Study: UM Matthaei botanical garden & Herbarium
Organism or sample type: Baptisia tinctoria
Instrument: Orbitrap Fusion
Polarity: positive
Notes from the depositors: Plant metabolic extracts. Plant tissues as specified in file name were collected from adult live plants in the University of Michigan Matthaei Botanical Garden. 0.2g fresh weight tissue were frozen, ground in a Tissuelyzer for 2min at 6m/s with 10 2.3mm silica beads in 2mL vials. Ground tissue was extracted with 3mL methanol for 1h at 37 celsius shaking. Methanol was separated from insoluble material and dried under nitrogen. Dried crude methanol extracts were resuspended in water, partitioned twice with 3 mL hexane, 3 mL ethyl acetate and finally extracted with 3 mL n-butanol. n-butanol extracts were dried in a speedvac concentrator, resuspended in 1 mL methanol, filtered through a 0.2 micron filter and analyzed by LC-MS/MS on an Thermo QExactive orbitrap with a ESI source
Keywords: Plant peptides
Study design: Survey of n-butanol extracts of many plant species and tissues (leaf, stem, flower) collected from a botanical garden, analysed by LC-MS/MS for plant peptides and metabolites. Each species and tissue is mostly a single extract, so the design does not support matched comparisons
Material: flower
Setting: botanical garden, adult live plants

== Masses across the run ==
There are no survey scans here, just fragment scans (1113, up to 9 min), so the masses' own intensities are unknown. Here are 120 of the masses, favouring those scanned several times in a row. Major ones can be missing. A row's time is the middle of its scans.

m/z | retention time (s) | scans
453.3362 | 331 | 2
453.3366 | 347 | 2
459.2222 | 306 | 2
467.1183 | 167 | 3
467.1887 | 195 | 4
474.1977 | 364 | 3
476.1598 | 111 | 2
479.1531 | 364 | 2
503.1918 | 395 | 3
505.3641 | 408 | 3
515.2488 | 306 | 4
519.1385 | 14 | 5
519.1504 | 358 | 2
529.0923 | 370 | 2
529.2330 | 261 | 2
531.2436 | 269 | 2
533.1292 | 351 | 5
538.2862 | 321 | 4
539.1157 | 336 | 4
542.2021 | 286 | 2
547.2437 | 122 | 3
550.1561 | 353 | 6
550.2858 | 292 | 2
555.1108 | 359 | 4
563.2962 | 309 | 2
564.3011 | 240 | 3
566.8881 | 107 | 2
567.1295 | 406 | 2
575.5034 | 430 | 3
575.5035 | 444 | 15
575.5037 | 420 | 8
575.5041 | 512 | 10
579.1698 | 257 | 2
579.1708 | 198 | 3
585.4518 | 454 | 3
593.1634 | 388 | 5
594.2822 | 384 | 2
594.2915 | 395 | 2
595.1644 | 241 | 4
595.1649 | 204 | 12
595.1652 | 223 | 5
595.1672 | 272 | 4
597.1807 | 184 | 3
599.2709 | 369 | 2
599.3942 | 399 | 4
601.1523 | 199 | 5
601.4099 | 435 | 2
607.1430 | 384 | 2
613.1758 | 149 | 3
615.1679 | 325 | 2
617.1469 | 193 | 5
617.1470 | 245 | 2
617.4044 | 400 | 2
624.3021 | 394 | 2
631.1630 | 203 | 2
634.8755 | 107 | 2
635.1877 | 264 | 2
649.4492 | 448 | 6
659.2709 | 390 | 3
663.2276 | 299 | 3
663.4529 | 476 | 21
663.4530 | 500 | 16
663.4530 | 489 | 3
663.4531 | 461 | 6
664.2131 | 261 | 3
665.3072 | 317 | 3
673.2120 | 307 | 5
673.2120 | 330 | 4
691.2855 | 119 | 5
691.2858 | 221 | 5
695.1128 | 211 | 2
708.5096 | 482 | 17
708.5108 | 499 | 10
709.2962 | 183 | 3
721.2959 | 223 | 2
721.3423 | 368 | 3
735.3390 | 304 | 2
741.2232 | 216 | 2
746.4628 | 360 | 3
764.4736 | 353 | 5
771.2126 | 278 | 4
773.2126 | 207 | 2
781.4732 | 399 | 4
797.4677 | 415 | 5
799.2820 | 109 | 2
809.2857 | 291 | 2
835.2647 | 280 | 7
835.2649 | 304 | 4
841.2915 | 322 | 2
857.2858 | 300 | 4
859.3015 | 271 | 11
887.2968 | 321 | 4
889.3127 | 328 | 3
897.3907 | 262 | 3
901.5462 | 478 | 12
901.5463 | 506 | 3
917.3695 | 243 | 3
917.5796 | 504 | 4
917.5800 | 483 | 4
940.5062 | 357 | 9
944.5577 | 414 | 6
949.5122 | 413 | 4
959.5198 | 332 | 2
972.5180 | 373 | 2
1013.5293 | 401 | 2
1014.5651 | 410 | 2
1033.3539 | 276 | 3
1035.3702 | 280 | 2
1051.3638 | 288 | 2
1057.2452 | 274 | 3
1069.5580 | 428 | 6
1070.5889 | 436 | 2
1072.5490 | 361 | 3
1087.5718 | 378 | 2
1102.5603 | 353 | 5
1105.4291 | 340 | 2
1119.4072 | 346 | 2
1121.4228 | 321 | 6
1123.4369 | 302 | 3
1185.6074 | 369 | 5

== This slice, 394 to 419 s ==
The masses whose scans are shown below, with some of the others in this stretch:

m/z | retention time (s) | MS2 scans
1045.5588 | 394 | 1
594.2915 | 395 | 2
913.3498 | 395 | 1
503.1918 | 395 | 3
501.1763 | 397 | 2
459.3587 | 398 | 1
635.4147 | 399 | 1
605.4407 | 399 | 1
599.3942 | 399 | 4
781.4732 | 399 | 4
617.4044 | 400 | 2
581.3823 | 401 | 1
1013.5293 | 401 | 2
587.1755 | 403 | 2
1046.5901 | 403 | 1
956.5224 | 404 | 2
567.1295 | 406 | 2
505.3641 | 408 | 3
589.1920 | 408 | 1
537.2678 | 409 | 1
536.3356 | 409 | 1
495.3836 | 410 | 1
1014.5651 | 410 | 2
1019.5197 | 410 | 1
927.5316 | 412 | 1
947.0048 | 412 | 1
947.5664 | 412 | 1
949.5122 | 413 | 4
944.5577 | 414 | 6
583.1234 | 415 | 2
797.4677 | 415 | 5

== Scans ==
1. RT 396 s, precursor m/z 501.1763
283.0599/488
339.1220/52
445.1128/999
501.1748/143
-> Ion formula probably C26H29O10+. This scan alone may not settle the call. Confidence 0.77.
Peak assignments: m/z 501.1748 precursor; m/z 445.1128 C22H21O10+ (C4H8 lost); m/z 339.1220 C20H19O5+; m/z 283.0599 C16H11O5+

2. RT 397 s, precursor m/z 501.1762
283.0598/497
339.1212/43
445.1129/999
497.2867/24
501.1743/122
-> Ion formula probably C26H29O10+. This scan alone may not settle the call. Confidence 0.77.
Peak assignments: m/z 501.1743 precursor; m/z 445.1129 C22H21O10+ (C4H8 lost); m/z 283.0598 C16H11O5+

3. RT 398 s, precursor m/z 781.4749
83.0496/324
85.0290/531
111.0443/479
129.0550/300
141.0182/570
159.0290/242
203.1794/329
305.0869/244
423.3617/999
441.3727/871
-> C42H69O13+; most likely C42H68O13 as [M+H]+. No structure assigned. Confidence 0.88.
Peak assignments: m/z 441.3727 C30H49O2+; m/z 423.3617 C30H47O+; m/z 305.0869 C12H17O9+; m/z 203.1794 C15H23+; m/z 159.0290 C6H7O5+; m/z 141.0182 C6H5O4+; m/z 129.0550 C6H9O3+; m/z 111.0443 C6H7O2+; m/z 85.0290 C4H5O2+; m/z 83.0496 C5H7O+

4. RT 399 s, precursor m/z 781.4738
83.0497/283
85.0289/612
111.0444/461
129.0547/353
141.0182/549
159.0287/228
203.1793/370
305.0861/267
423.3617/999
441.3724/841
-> C42H69O13+; most likely C42H68O13 as [M+H]+. No structure assigned. Confidence 0.89.
Peak assignments: m/z 441.3724 C30H49O2+; m/z 423.3617 C30H47O+; m/z 305.0861 C12H17O9+; m/z 203.1793 C15H23+; m/z 159.0287 C6H7O5+; m/z 141.0182 C6H5O4+; m/z 129.0547 C6H9O3+; m/z 111.0444 C6H7O2+; m/z 85.0289 C4H5O2+; m/z 83.0497 C5H7O+

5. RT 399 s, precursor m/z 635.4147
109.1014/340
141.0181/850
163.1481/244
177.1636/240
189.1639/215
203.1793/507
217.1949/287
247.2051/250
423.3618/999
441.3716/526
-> C36H59O9+; most likely C36H58O9 as [M+H]+. No structure assigned. Confidence 0.87.
Candidates for C36H58O9 [M+H]+, with the chance of each: soyasapogenol B 3-O-beta-glucuronide, CC1(C)CC(O)C2(C)CCC3(C)C(=CCC4C5(C)CCC(OC6OC(C(=O)O)C(O)C(O)C6O)C(C)(CO)C5CCC43C)C2C1 0.17; something else 0.83
Peak assignments: m/z 441.3716 C30H49O2+; m/z 423.3618 C30H47O+; m/z 247.2051 C17H27O+; m/z 217.1949 C16H25+; m/z 203.1793 C15H23+; m/z 189.1639 C14H21+; m/z 177.1636 C13H21+; m/z 163.1481 C12H19+; m/z 141.0181 C6H5O4+; m/z 109.1014 C8H13+

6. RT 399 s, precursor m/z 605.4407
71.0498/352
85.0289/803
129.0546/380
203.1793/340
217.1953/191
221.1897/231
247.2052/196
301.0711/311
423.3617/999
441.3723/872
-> C36H61O7+; most likely C36H60O7 as [M+H]+. No structure assigned. Confidence 0.70.
Peak assignments: m/z 441.3723 C30H49O2+; m/z 423.3617 C30H47O+; m/z 247.2052 C17H27O+; m/z 221.1897 C15H25O+; m/z 217.1953 C16H25+; m/z 203.1793 C15H23+; m/z 129.0546 C6H9O3+; m/z 85.0289 C4H5O2+; m/z 71.0498 C4H7O+

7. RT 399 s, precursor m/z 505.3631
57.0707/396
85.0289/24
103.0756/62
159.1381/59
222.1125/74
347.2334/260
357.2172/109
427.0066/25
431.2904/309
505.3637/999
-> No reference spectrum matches. Formula: undetermined. By mass alone: 159.1381 C9H19O2+, 103.0756 C5H11O2+, 85.0289 C4H5O2+.

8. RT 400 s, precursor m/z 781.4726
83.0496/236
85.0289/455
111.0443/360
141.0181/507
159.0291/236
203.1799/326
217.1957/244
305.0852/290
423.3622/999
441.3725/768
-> C42H69O13+; most likely C42H68O13 as [M+H]+. No structure assigned. Confidence 0.89.
Peak assignments: m/z 441.3725 C30H49O2+; m/z 423.3622 C30H47O+; m/z 217.1957 C16H25+; m/z 203.1799 C15H23+; m/z 159.0291 C6H7O5+; m/z 141.0181 C6H5O4+; m/z 111.0443 C6H7O2+; m/z 85.0289 C4H5O2+; m/z 83.0496 C5H7O+

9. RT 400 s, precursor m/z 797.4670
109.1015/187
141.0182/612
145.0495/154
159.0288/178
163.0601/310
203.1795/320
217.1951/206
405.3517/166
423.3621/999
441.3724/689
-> [M+H]+ of C42H68O14; a weak lead is Soyasaponin III, CC1(C)CC(O)C2(C)CCC3(C)C(=CCC4C5(C)CCC(OC6OC(C(=O)O)C(O)C(O)C6OC6OC(CO)C(O)C(O)C6O)C(C)(CO)C5CCC43C)C2C1 or something close to it. Confidence 0.66. Likely class: Prenol lipids.
Peak assignments: m/z 441.3724 C30H49O2+; m/z 423.3621 C30H47O+; m/z 405.3517 C30H45+; m/z 217.1951 C16H25+; m/z 203.1795 C15H23+; m/z 163.0601 C6H11O5+; m/z 159.0288 C6H7O5+; m/z 145.0495 C6H9O4+; m/z 141.0182 C6H5O4+; m/z 109.1015 C8H13+

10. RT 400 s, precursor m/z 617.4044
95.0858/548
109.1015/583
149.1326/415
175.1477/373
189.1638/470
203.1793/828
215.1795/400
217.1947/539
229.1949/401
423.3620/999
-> Comes out with scan 5, and together they fit one molecule, C36H58O9, as [M+H]+ there and [M+H-H2O]+ here. The ion is then C36H57O8+.
Peak assignments: m/z 423.3620 C30H47O+; m/z 229.1949 C17H25+; m/z 217.1947 C16H25+; m/z 215.1795 C16H23+; m/z 203.1793 C15H23+; m/z 189.1638 C14H21+; m/z 175.1477 C13H19+; m/z 149.1326 C11H17+; m/z 109.1015 C8H13+; m/z 95.0858 C7H11+

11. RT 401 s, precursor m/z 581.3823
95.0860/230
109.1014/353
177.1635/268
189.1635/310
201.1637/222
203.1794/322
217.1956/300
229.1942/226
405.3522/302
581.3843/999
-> Ion formula probably C36H53O6+. Confidence 0.78.
Peak assignments: m/z 581.3843 precursor; m/z 405.3522 C30H45+; m/z 229.1942 C17H25+; m/z 217.1956 C16H25+; m/z 203.1794 C15H23+; m/z 201.1637 C15H21+; m/z 189.1635 C14H21+; m/z 177.1635 C13H21+; m/z 109.1014 C8H13+; m/z 95.0860 C7H11+

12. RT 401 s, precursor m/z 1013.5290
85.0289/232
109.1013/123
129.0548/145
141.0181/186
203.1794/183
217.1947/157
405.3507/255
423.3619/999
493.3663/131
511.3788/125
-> Composition C51H81O20+; not identified further. Confidence 0.93.
Candidates for C51H80O20 [M+H]+, with the chance of each: CC1OC(OC2C(OC3C(OC4CCC5(C)C(CCC6(C)C5CC=C5C7CC(C)(C)CC(OC=CC(=O)O)C7(C)CCC56C)C4(C)CO)OC(C(=O)O)C(O)C3O)OC(CO)C(O)C2O)C(O)C(O)C1O 0.20; something else 0.80
Peak assignments: m/z 511.3788 C33H51O4+; m/z 493.3663 C33H49O3+; m/z 423.3619 C30H47O+; m/z 405.3507 C30H45+; m/z 217.1947 C16H25+; m/z 203.1794 C15H23+; m/z 141.0181 C6H5O4+; m/z 129.0548 C6H9O3+; m/z 109.1013 C8H13+; m/z 85.0289 C4H5O2+

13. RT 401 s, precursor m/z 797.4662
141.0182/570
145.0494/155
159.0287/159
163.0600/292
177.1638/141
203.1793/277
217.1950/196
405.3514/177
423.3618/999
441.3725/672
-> [M+H]+ of C42H68O14; a weak lead is Soyasaponin III, CC1(C)CC(O)C2(C)CCC3(C)C(=CCC4C5(C)CCC(OC6OC(C(=O)O)C(O)C(O)C6OC6OC(CO)C(O)C(O)C6O)C(C)(CO)C5CCC43C)C2C1 or something close to it. Confidence 0.52.
Candidates for C42H68O14 [M+H]+, with the chance of each: Soyasaponin III, CC1(C)CC(O)C2(C)CCC3(C)C(=CCC4C5(C)CCC(OC6OC(C(=O)O)C(O)C(O)C6OC6OC(CO)C(O)C(O)C6O)C(C)(CO)C5CCC43C)C2C1 0.29; something else 0.71
Peak assignments: m/z 441.3725 C30H49O2+; m/z 423.3618 C30H47O+; m/z 405.3514 C30H45+; m/z 217.1950 C16H25+; m/z 203.1793 C15H23+; m/z 177.1638 C13H21+; m/z 163.0600 C6H11O5+; m/z 159.0287 C6H7O5+; m/z 145.0494 C6H9O4+; m/z 141.0182 C6H5O4+

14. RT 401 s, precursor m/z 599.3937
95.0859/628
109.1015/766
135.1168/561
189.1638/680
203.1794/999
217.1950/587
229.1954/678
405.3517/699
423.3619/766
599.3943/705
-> Comes out with scan 5, and the two masses fit one molecule, C36H58O9, as [M+H]+ there and [M+H-2H2O]+ here. The ion is then C36H55O7+.
Peak assignments: m/z 599.3943 precursor; m/z 423.3619 C30H47O+; m/z 405.3517 C30H45+; m/z 229.1954 C17H25+; m/z 217.1950 C16H25+; m/z 203.1794 C15H23+; m/z 189.1638 C14H21+; m/z 135.1168 C10H15+; m/z 109.1015 C8H13+; m/z 95.0859 C7H11+

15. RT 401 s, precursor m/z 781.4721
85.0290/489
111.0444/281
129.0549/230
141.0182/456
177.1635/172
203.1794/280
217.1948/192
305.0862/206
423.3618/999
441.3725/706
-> C42H69O13+; most likely C42H68O13 as [M+H]+. No structure assigned. Confidence 0.98. Likely class: Prenol lipids.
Peak assignments: m/z 441.3725 C30H49O2+; m/z 423.3618 C30H47O+; m/z 305.0862 C12H17O9+; m/z 217.1948 C16H25+; m/z 203.1794 C15H23+; m/z 177.1635 C13H21+; m/z 141.0182 C6H5O4+; m/z 129.0549 C6H9O3+; m/z 111.0444 C6H7O2+; m/z 85.0290 C4H5O2+

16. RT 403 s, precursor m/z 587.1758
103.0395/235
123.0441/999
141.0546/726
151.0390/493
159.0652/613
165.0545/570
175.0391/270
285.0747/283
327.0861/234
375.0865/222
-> Composition C29H31O13+; not identified further. Confidence 0.98. Likely class: Isoflavonoids.
Peak assignments: m/z 375.0865 C22H15O6+; m/z 327.0861 C18H15O6+; m/z 175.0391 C10H7O3+; m/z 165.0545 C9H9O3+; m/z 159.0652 C7H11O4+; m/z 151.0390 C8H7O3+; m/z 141.0546 C7H9O3+; m/z 123.0441 C7H7O2+; m/z 103.0395 C4H7O3+

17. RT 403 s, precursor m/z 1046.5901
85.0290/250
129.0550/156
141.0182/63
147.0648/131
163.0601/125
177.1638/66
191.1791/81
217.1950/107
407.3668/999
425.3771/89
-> C52H88NO20+; most likely C52H84O20 as [M+NH4]+. No structure assigned. Confidence 0.92.
Peak assignments: m/z 425.3771 C30H49O+; m/z 407.3668 C30H47+; m/z 217.1950 C16H25+; m/z 191.1791 C14H23+; m/z 177.1638 C13H21+; m/z 163.0601 C6H11O5+; m/z 147.0648 C6H11O4+; m/z 141.0182 C6H5O4+; m/z 129.0550 C6H9O3+; m/z 85.0290 C4H5O2+

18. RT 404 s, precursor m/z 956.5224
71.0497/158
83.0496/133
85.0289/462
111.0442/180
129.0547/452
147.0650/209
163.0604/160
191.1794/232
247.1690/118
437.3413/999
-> C48H78NO18+; most likely C48H74O18 as [M+NH4]+. No structure assigned. Confidence 0.97.
Peak assignments: m/z 437.3413 C30H45O2+; m/z 247.1690 C16H23O2+; m/z 191.1794 C14H23+; m/z 163.0604 C6H11O5+; m/z 147.0650 C6H11O4+; m/z 129.0547 C6H9O3+; m/z 111.0442 C6H7O2+; m/z 85.0289 C4H5O2+; m/z 83.0496 C5H7O+; m/z 71.0497 C4H7O+

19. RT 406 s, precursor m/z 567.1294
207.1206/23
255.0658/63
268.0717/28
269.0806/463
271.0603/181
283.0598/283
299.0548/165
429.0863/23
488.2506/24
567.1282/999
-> Ion formula probably C32H23O10+. This scan alone may not settle the call. Confidence 0.53.
Peak assignments: m/z 567.1282 precursor; m/z 299.0548 C16H11O6+; m/z 283.0598 C16H11O5+; m/z 271.0603 C15H11O5+; m/z 269.0806 C16H13O4+; m/z 255.0658 C15H11O4+

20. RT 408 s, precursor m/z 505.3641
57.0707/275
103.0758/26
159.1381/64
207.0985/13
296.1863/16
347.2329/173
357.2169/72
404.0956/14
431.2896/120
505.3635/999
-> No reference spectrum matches. Formula: undetermined. By mass alone: 159.1381 C9H19O2+, 103.0758 C5H11O2+.

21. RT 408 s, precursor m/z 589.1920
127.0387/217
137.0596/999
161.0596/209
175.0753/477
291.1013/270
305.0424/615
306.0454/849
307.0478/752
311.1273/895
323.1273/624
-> Composition C29H33O13+; not identified further. Confidence 0.99.
Peak assignments: m/z 323.1273 C20H19O4+; m/z 311.1273 C19H19O4+; m/z 291.1013 C19H15O3+; m/z 175.0753 C11H11O2+; m/z 161.0596 C10H9O2+; m/z 137.0596 C8H9O2+; m/z 127.0387 C6H7O3+

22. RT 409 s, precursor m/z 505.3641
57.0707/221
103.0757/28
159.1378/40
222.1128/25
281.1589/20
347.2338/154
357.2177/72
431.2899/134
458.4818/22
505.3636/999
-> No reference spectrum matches. Formula: undetermined. By mass alone: 159.1378 C9H19O2+, 103.0757 C5H11O2+.

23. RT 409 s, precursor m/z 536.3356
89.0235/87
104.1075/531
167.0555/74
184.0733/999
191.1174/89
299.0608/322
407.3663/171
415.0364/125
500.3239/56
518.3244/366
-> A weak lead: LPC 18:2;O, C26H50NO8P, [M+H]+. Confidence 0.88.
Peak assignments: m/z 518.3244 C26H49NO7P+ (H2O lost); m/z 184.0733 C5H15NO4P+; m/z 104.1075 C5H14NO+; m/z 89.0235 C3H5O3+

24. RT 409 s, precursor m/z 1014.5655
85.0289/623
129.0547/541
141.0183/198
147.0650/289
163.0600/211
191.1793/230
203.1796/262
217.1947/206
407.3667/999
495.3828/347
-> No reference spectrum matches. Formula: undetermined. By mass alone: 163.0600 C6H11O5+, 147.0650 C6H11O4+, 141.0183 C6H5O4+, 129.0547 C6H9O3+, 85.0289 C4H5O2+.

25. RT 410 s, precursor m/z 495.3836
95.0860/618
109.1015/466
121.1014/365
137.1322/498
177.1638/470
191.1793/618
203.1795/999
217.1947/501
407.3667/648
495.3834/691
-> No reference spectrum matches. Candidate ion formulas, none certain: C33H51O3+, score 0.69. If C33H51O3+: peaks explained: 407.3667 C30H47+, 217.1947 C16H25+, 203.1795 C15H23+, 191.1793 C14H23+, 177.1638 C13H21+, 137.1322 C10H17+, 121.1014 C9H13+, 109.1015 C8H13+, 95.0860 C7H11+.

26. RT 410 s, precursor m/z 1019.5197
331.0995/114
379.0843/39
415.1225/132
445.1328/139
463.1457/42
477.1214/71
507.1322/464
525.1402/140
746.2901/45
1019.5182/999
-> Ion formula probably C51H80NaO19+. This ion alone may not settle the call. Confidence 0.79.
Peak assignments: m/z 1019.5182 precursor; m/z 507.1322 C18H28NaO15+; m/z 477.1214 C17H26NaO14+; m/z 415.1225 C18H23O11+; m/z 379.0843 C12H20NaO12+; m/z 331.0995 C12H20NaO9+

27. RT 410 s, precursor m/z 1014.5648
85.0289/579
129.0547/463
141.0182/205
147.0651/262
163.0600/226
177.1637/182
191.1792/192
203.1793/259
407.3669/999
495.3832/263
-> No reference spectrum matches. Formula: undetermined. By mass alone: 163.0600 C6H11O5+, 147.0651 C6H11O4+, 141.0182 C6H5O4+, 129.0547 C6H9O3+, 85.0289 C4H5O2+.

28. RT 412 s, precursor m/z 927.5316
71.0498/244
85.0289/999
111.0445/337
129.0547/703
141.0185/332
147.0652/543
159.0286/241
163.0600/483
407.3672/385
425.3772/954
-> [M+H]+ of C48H78O17: CC1OC(OC2C(OC3C(OC4CCC5(C)C(CCC6(C)C5CC=C5C7CC(C)(C)CC(O)C7(C)CCC56C)C4(C)C)OC(C(=O)O)C(O)C3O)OC(CO)C(O)C2O)C(O)C(O)C1O, or an isomer much like it. Confidence 0.91. Likely class: Organooxygen compounds.
Candidates for C48H78O17 [M+H]+, with the chance of each: CC1OC(OC2C(OC3C(OC4CCC5(C)C(CCC6(C)C5CC=C5C7CC(C)(C)CC(O)C7(C)CCC56C)C4(C)C)OC(C(=O)O)C(O)C3O)OC(CO)C(O)C2O)C(O)C(O)C1O 0.26; something else 0.74
Peak assignments: m/z 425.3772 C30H49O+; m/z 407.3672 C30H47+; m/z 163.0600 C6H11O5+; m/z 159.0286 C6H7O5+; m/z 147.0652 C6H11O4+; m/z 141.0185 C6H5O4+; m/z 129.0547 C6H9O3+; m/z 111.0445 C6H7O2+; m/z 85.0289 C4H5O2+; m/z 71.0498 C4H7O+

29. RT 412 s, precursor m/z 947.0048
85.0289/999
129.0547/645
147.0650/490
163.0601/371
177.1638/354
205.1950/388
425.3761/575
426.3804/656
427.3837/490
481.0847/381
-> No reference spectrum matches. Formula: undetermined. By mass alone: 163.0601 C6H11O5+, 147.0650 C6H11O4+, 129.0547 C6H9O3+, 85.0289 C4H5O2+.

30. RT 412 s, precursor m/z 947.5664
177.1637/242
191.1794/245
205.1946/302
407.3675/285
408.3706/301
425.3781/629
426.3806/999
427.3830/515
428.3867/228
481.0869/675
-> Ion formula probably C47H83N2O17+. This ion alone may not settle the call. Confidence 0.63.
Peak assignments: m/z 425.3781 C30H49O+; m/z 407.3675 C30H47+; m/z 205.1946 C15H25+; m/z 191.1794 C14H23+; m/z 177.1637 C13H21+

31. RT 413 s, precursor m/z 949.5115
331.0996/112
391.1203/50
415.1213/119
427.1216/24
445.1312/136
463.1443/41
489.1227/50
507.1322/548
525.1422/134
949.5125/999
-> Elutes with scan 28, and the two masses fit one molecule, C48H78O17, as [M+H]+ there and [M+Na]+ here. C48H78O17, [M+Na]+: CC1OC(OC2C(OC3C(OC4CCC5(C)C(CCC6(C)C5CC=C5C7CC(C)(C)CC(O)C7(C)CCC56C)C4(C)C)OC(C(=O)O)C(O)C3O)OC(CO)C(O)C2O)C(O)C(O)C1O or an isomer (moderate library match). (Lipids and lipid-like molecules > Prenol lipids).
Peak assignments: m/z 949.5125 precursor; m/z 525.1422 C18H30NaO16+; m/z 507.1322 C18H28NaO15+; m/z 445.1312 C17H26NaO12+; m/z 427.1216 C17H24NaO11+; m/z 415.1213 C16H24NaO11+; m/z 391.1203 C14H24NaO11+; m/z 331.0996 C12H20NaO9+

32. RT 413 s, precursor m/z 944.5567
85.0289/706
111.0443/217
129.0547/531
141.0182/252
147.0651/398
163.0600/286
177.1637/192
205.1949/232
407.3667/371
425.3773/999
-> Appears at about the same time as scan 28, and the two masses fit one molecule, C48H78O17, as [M+H]+ there and [M+NH4]+ here. Level 2: C48H78O17 | [M+NH4]+ | CC1OC(OC2C(OC3C(OC4CCC5(C)C(CCC6(C)C5CC=C5C7CC(C)(C)CC(O)C7(C)CCC56C)C4(C)C)OC(C(=O)O)C(O)C3O)OC(CO)C(O)C2O)C(O)C(O)C1O Stereochemistry is not determined. (Lipids and lipid-like molecules > Prenol lipids).
Peak assignments: m/z 425.3773 C30H49O+; m/z 407.3667 C30H47+; m/z 205.1949 C15H25+; m/z 177.1637 C13H21+; m/z 163.0600 C6H11O5+; m/z 147.0651 C6H11O4+; m/z 141.0182 C6H5O4+; m/z 129.0547 C6H9O3+; m/z 111.0443 C6H7O2+; m/z 85.0289 C4H5O2+

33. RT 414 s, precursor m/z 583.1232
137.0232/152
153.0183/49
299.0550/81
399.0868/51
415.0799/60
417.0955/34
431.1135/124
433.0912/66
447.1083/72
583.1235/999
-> Ion formula probably C32H23O11+. Confidence 0.84.
Peak assignments: m/z 583.1235 precursor; m/z 447.1083 C25H19O8+; m/z 433.0912 C24H17O8+; m/z 431.1135 C25H19O7+; m/z 415.0799 C24H15O7+; m/z 399.0868 C24H15O6+; m/z 299.0550 C16H11O6+; m/z 153.0183 C7H5O4+; m/z 137.0232 C7H5O3+

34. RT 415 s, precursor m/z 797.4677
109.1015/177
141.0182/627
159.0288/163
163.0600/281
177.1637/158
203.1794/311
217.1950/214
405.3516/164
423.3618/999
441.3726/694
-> [M+H]+ of C42H68O14; a weak lead is Soyasaponin III, CC1(C)CC(O)C2(C)CCC3(C)C(=CCC4C5(C)CCC(OC6OC(C(=O)O)C(O)C(O)C6OC6OC(CO)C(O)C(O)C6O)C(C)(CO)C5CCC43C)C2C1 or something close to it. Confidence 0.52.
Candidates for C42H68O14 [M+H]+, with the chance of each: Soyasaponin III, CC1(C)CC(O)C2(C)CCC3(C)C(=CCC4C5(C)CCC(OC6OC(C(=O)O)C(O)C(O)C6OC6OC(CO)C(O)C(O)C6O)C(C)(CO)C5CCC43C)C2C1 0.29; something else 0.71
Peak assignments: m/z 441.3726 C30H49O2+; m/z 423.3618 C30H47O+; m/z 405.3516 C30H45+; m/z 217.1950 C16H25+; m/z 203.1794 C15H23+; m/z 177.1637 C13H21+; m/z 163.0600 C6H11O5+; m/z 159.0288 C6H7O5+; m/z 141.0182 C6H5O4+; m/z 109.1015 C8H13+

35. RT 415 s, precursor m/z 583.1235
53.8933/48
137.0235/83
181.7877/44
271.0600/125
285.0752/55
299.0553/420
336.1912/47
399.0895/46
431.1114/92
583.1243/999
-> Ion formula probably C32H23O11+. This scan alone may not settle the call. Confidence 0.82.
Peak assignments: m/z 583.1243 precursor; m/z 431.1114 C25H19O7+; m/z 299.0553 C16H11O6+; m/z 285.0752 C16H13O5+; m/z 271.0600 C15H11O5+; m/z 137.0235 C7H5O3+

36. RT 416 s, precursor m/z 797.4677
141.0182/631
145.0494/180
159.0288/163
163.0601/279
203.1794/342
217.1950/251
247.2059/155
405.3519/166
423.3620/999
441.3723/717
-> [M+H]+ of C42H68O14; a weak lead is Soyasaponin III, CC1(C)CC(O)C2(C)CCC3(C)C(=CCC4C5(C)CCC(OC6OC(C(=O)O)C(O)C(O)C6OC6OC(CO)C(O)C(O)C6O)C(C)(CO)C5CCC43C)C2C1 or something close to it. Confidence 0.52.
Candidates for C42H68O14 [M+H]+, with the chance of each: Soyasaponin III, CC1(C)CC(O)C2(C)CCC3(C)C(=CCC4C5(C)CCC(OC6OC(C(=O)O)C(O)C(O)C6OC6OC(CO)C(O)C(O)C6O)C(C)(CO)C5CCC43C)C2C1 0.29; something else 0.71
Peak assignments: m/z 441.3723 C30H49O2+; m/z 423.3620 C30H47O+; m/z 405.3519 C30H45+; m/z 247.2059 C17H27O+; m/z 217.1950 C16H25+; m/z 203.1794 C15H23+; m/z 163.0601 C6H11O5+; m/z 159.0288 C6H7O5+; m/z 145.0494 C6H9O4+; m/z 141.0182 C6H5O4+

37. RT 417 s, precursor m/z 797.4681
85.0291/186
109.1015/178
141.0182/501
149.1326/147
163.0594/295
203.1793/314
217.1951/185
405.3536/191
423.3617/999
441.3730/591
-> [M+H]+ of C42H68O14; a weak lead is Soyasaponin III, CC1(C)CC(O)C2(C)CCC3(C)C(=CCC4C5(C)CCC(OC6OC(C(=O)O)C(O)C(O)C6OC6OC(CO)C(O)C(O)C6O)C(C)(CO)C5CCC43C)C2C1 or something close to it. Confidence 0.52.
Candidates for C42H68O14 [M+H]+, with the chance of each: Soyasaponin III, CC1(C)CC(O)C2(C)CCC3(C)C(=CCC4C5(C)CCC(OC6OC(C(=O)O)C(O)C(O)C6OC6OC(CO)C(O)C(O)C6O)C(C)(CO)C5CCC43C)C2C1 0.29; something else 0.71
Peak assignments: m/z 441.3730 C30H49O2+; m/z 423.3617 C30H47O+; m/z 217.1951 C16H25+; m/z 203.1793 C15H23+; m/z 163.0594 C6H11O5+; m/z 149.1326 C11H17+; m/z 141.0182 C6H5O4+; m/z 109.1015 C8H13+; m/z 85.0291 C4H5O2+

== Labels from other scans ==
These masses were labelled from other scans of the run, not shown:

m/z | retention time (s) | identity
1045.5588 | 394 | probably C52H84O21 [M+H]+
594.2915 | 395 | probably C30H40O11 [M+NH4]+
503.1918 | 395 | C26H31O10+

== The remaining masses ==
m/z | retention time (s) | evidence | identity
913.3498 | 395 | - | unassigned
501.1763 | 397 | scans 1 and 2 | tentatively C26H29O10+
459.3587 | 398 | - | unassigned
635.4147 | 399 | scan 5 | probably C36H58O9 [M+H]+
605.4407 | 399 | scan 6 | probably C36H60O7 [M+H]+
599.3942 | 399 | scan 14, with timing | probably [M+H-2H2O]+ of the molecule that gives 635.4147 (C36H58O9)
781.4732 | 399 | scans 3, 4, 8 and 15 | probably C42H68O13 [M+H]+
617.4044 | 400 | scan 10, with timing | probably [M+H-H2O]+ of the molecule that gives 635.4147 (C36H58O9)
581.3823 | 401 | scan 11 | tentatively C36H53O6+
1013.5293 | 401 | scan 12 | C51H81O20+
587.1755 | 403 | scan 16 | C29H31O13+
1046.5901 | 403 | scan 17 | probably C52H84O20 [M+NH4]+
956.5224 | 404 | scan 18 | probably C48H74O18 [M+NH4]+
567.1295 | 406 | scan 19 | tentatively C32H23O10+
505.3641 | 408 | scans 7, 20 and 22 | unassigned
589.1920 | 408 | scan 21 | C29H33O13+
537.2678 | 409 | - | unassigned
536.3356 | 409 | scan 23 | tentatively LPC 18:2;O, C26H50NO8P [M+H]+
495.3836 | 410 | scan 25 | unassigned
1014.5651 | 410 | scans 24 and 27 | unassigned
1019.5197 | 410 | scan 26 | tentatively C51H80NaO19+
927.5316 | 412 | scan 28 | CC1OC(OC2C(OC3C(OC4CCC5(C)C(CCC6(C)C5CC=C5C7CC(C)(C)CC(O)C7(C)CCC56C)C4(C)C)OC(C(=O)O)C(O)C3O)OC(CO)C(O)C2O)C(O)C(O)C1O or an isomer, C48H78O17 [M+H]+
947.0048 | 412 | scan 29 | unassigned
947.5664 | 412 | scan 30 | tentatively C47H83N2O17+
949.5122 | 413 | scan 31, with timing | probably [M+Na]+ of the molecule that gives 927.5316 (C48H78O17)
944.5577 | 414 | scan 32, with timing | probably [M+NH4]+ of the molecule that gives 927.5316 (C48H78O17)
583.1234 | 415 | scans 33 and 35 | tentatively C32H23O11+
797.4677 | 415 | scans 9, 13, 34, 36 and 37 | tentatively Soyasaponin III or an isomer, C42H68O14 [M+H]+

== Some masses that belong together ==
- At 399 s, 3 masses probably come from one molecule, C36H58O9: 635.4147 [M+H]+, 617.4044 [M+H-H2O]+ and 599.3942 [M+H-2H2O]+.
- At 412 s, 3 masses probably come from one molecule, CC1OC(OC2C(OC3C(OC4CCC5(C)C(CCC6(C)C5CC=C5C7CC(C)(C)CC(O)C7(C)CCC56C)C4(C)C)OC(C(=O)O)C(O)C3O)OC(CO)C(O)C2O)C(O)C(O)C1O or an isomer (C48H78O17): 927.5316 [M+H]+, 949.5122 [M+Na]+ and 944.5577 [M+NH4]+.